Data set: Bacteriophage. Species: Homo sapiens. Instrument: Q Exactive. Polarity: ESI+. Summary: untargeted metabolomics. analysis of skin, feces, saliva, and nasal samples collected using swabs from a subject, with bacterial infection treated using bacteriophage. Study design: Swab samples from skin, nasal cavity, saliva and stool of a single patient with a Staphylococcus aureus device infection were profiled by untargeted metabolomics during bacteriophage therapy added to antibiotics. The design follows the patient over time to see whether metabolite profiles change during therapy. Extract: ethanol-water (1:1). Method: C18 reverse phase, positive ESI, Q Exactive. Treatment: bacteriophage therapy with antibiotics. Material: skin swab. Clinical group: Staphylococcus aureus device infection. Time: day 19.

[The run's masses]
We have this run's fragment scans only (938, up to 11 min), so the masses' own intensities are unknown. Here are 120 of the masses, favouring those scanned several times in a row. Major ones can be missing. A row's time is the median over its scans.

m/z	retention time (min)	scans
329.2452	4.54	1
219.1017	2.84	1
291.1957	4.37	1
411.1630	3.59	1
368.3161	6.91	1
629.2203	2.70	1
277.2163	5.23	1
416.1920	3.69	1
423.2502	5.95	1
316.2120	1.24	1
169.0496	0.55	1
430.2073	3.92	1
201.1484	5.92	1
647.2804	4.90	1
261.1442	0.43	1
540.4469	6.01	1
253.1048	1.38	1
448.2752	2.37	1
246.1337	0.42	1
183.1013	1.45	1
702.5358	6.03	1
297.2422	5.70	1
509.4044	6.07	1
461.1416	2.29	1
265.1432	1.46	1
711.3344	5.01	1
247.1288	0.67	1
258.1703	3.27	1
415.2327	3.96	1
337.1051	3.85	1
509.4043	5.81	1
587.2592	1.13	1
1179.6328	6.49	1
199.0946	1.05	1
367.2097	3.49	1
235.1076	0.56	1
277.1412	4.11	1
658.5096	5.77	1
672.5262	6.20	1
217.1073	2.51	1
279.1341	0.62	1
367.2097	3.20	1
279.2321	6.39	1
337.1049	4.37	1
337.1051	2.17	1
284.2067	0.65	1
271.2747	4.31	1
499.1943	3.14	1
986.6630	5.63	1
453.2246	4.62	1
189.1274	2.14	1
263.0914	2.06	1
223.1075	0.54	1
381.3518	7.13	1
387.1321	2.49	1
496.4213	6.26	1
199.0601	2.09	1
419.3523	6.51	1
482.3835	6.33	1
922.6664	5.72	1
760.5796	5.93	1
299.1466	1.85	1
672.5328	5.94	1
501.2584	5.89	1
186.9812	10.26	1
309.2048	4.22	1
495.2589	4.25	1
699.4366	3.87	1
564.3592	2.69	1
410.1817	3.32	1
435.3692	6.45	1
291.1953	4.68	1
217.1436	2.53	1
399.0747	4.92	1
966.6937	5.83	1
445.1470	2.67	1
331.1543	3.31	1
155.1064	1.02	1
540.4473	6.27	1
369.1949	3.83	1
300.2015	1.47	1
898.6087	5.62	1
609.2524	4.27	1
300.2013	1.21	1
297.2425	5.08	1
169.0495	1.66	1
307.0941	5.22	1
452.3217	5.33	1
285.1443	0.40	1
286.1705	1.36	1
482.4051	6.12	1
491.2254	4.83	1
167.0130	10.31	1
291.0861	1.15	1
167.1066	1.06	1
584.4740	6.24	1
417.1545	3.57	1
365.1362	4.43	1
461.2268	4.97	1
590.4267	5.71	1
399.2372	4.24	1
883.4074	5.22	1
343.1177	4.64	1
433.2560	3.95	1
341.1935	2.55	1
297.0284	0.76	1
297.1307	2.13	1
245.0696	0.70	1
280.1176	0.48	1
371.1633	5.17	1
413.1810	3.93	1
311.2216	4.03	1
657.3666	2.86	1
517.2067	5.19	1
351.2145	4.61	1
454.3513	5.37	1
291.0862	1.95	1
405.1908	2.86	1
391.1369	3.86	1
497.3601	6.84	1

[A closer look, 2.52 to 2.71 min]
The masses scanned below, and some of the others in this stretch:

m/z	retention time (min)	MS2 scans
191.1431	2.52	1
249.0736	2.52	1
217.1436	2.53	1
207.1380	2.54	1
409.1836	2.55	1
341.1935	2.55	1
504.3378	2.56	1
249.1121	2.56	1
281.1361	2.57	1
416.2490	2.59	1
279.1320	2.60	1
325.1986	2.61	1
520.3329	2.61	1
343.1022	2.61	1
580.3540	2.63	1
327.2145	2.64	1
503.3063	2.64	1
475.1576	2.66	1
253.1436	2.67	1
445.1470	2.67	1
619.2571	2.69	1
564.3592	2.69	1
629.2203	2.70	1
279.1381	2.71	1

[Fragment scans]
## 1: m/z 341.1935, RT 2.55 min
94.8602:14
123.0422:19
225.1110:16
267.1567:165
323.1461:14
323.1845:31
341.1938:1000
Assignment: C16H30NaO6+; most likely C16H30O6 as [M+Na]+. No structure assigned. (p = 0.96).
Fragment ions:
- 123.0422 C5H8NaO2+
- 267.1567 C13H24NaO4+ (loss of C3H6O2)
- 341.1938 precursor

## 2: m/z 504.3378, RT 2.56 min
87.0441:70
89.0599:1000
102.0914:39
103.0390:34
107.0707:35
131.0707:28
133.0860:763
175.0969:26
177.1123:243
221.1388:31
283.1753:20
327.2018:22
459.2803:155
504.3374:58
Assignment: Tentatively CCOCCOCCOCCOCCOCCOCCOCCOCCOCCOCCO (C22H46O11, [M+NH4]+). (p = 0.64). Class: Organooxygen compounds.
Fragment ions:
- 87.0441 C4H7O2+
- 89.0599 C4H9O2+
- 133.0860 C6H13O3+
- 177.1123 C8H17O4+
- 459.2803 C20H43O11+ (loss of C2H7N)
- 504.3374 precursor
Possible structures for C22H46O11 [M+NH4]+ (probability):
- CCOCCOCCOCCOCCOCCOCCOCCOCCOCCOCCO 64%
- OCCOCCOCCOCCOCCCCOCCOCCOCCOCCOCCO 3%
- none of these 33%

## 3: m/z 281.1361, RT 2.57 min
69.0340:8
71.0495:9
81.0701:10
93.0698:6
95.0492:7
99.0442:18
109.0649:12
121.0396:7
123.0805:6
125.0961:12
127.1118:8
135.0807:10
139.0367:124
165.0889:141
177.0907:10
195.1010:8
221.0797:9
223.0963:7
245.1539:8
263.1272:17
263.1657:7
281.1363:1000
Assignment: C13H22NaO5+; most likely C13H22O5 as [M+Na]+. No structure assigned. (p = 0.71).
Fragment ions:
- 69.0340 C4H5O+
- 71.0495 C4H7O+
- 81.0701 C6H9+
- 93.0698 C7H9+
- 95.0492 C6H7O+
- 99.0442 C5H7O2+
- 109.0649 C7H9O+
- 123.0805 C8H11O+
- 125.0961 C8H13O+
- 127.1118 C8H15O+
- 135.0807 C9H11O+
- 139.0367 C5H8NaO3+
- 165.0889 C8H14NaO2+
- 177.0907 C11H13O2+
- 195.1010 C11H15O3+
- 281.1363 precursor

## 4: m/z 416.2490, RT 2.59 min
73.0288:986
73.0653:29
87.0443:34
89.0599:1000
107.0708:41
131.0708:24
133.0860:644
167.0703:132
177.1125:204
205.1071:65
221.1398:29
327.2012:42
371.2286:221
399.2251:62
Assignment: C17H38NO10+; most likely C17H34O10 as [M+NH4]+. No structure assigned. (p = 0.89). Class: Carboxylic acids and derivatives.
Fragment ions:
- 73.0288 C3H5O2+
- 89.0599 C4H9O2+
- 107.0708 C4H11O3+
- 133.0860 C6H13O3+
- 167.0703 C9H11O3+
- 177.1125 C8H17O4+
- 205.1071 C9H17O5+
- 327.2012 C14H31O8+ (loss of C3H7NO2)
- 371.2286 C16H35O9+ (loss of CH3NO)
Possible structures for C17H34O10 [M+NH4]+ (probability):
- O=COCCOCCOCCOCCOCCOCCOCCOCCO (in silico) 21%
- none of these 79%

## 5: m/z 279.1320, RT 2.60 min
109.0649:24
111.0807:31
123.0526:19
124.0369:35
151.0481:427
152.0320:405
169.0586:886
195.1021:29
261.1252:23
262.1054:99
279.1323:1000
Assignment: C12H20N2NaO4+; most likely C12H20N2O4 as [M+Na]+. No structure assigned. (p = 0.85). Class: Carboxylic acids and derivatives.
Fragment ions:
- 151.0481 C5H8N2NaO2+
- 152.0320 C5H7NNaO3+
- 169.0586 C5H10N2NaO3+
- 262.1054 C12H17NNaO4+ (loss of NH3)
- 279.1323 precursor

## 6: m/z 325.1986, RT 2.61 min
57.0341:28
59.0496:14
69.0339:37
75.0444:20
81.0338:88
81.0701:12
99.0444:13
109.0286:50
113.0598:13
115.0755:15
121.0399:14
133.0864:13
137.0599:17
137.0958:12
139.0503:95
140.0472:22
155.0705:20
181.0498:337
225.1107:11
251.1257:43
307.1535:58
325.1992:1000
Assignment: Best ion formula, uncertain: C16H30NaO5+. A better scan would help confirm this.

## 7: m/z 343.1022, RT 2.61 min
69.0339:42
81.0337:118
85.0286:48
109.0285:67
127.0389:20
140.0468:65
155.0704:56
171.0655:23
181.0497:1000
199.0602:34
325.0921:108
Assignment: Tentatively COc1cc(C(=O)OCC2OC(O)C(O)C(O)C2O)cc(OC)c1O or a related isomer (C15H20O10, [M+H-H2O]+). (p = 0.59). Class: Tannins.
Fragment ions:
- 69.0339 C4H5O+
- 81.0337 C5H5O+
- 85.0286 C4H5O2+
- 109.0285 C6H5O2+
- 155.0704 C8H11O3+
- 181.0497 C9H9O4+
- 325.0921 C15H17O8+ (loss of H2O)

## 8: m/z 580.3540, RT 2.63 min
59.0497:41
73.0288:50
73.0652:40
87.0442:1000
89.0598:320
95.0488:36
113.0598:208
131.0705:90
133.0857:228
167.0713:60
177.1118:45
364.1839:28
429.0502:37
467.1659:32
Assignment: Best ion formula, uncertain: C24H54NO14+. (p = 0.66). Class: Organooxygen compounds.
Fragment ions:
- 59.0497 C3H7O+
- 73.0288 C3H5O2+
- 73.0652 C4H9O+
- 87.0442 C4H7O2+
- 89.0598 C4H9O2+
- 113.0598 C6H9O2+
- 131.0705 C6H11O3+
- 133.0857 C6H13O3+
- 167.0713 C9H11O3+
- 177.1118 C8H17O4+
Possible structures for C24H50O14 [M+NH4]+ (probability):
- OCCOCCOCCOCCOCCOCCOCCOCCOCCOCCOCCOCCOO 20%
- OCCOCCOCCOCCOCCOCCOOCCOCCOCCOCCOCCOCCO 4%
- none of these 76%

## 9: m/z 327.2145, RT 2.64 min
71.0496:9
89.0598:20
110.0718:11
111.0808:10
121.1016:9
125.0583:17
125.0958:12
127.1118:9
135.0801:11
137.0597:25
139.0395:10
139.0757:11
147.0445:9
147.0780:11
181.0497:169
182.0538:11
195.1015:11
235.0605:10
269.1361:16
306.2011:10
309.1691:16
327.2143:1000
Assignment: Fragments with one fitting formula: 127.1118 C8H15O+, 125.0958 C8H13O+, 121.1016 C9H13+, 111.0808 C7H11O+, 89.0598 C4H9O2+, 71.0496 C4H7O+. Formula: undetermined. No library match.

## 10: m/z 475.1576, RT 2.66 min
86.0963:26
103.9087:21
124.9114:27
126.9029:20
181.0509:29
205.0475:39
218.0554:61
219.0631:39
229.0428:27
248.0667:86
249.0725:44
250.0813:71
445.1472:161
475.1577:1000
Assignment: Losses from the precursor: CH2O to 445.1472. Fragments with one fitting formula: 86.0963 C5H12N+. Formula: undetermined. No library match.

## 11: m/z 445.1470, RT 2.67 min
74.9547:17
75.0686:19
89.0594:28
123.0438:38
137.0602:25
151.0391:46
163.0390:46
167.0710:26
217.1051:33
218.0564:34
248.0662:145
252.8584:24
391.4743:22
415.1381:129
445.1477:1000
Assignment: C21H26NaO9+; most likely C21H26O9 as [M+Na]+. No structure assigned. (p = 0.91).
Fragment ions:
- 89.0594 C4H9O2+
- 123.0438 C7H7O2+
- 137.0602 C8H9O2+
- 151.0391 C8H7O3+
- 163.0390 C9H7O3+
- 167.0710 C9H11O3+
- 217.1051 C8H18NaO5+
- 248.0662 C11H13NaO5+•
- 415.1381 C20H24NaO8+ (loss of CH2O)
- 445.1477 precursor
Possible structures for C21H26O9 [M+Na]+ (probability):
- COc1cc(C(O)C(CO)Oc2c(OC)cc(C(=O)CCO)cc2OC)ccc1O 31%
- none of these 69%

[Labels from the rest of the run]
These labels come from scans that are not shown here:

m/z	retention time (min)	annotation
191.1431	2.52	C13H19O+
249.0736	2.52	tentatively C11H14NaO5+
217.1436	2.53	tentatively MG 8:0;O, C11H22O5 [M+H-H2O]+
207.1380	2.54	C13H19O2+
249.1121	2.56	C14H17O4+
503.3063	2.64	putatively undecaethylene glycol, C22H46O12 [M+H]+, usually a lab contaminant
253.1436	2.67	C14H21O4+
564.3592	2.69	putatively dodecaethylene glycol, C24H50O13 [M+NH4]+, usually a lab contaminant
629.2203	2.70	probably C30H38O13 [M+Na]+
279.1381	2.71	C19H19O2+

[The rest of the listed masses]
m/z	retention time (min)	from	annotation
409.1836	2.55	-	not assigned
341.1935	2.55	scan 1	probably C16H30O6 [M+Na]+
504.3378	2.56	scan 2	tentatively CCOCCOCCOCCOCCOCCOCCOCCOCCOCCOCCO, C22H46O11 [M+NH4]+, usually a lab contaminant
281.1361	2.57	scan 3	probably C13H22O5 [M+Na]+
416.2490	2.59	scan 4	probably C17H34O10 [M+NH4]+
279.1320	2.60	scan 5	probably C12H20N2O4 [M+Na]+
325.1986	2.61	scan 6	tentatively C16H30NaO5+
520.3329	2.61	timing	probably [M+NH4]+ of the molecule that gives 503.3063 (putatively undecaethylene glycol), usually a lab contaminant
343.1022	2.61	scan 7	tentatively COc1cc(C(=O)OCC2OC(O)C(O)C(O)C2O)cc(OC)c1O or an isomer, C15H20O10 [M+H-H2O]+
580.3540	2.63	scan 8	tentatively C24H54NO14+
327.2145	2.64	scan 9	not assigned
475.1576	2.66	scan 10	not assigned
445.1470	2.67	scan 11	probably C21H26O9 [M+Na]+
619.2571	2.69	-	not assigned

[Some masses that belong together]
- At 2.64 min, 2 masses probably come from one molecule, putatively undecaethylene glycol (C22H46O12), usually a lab contaminant: 503.3063 [M+H]+ and 520.3329 [M+NH4]+.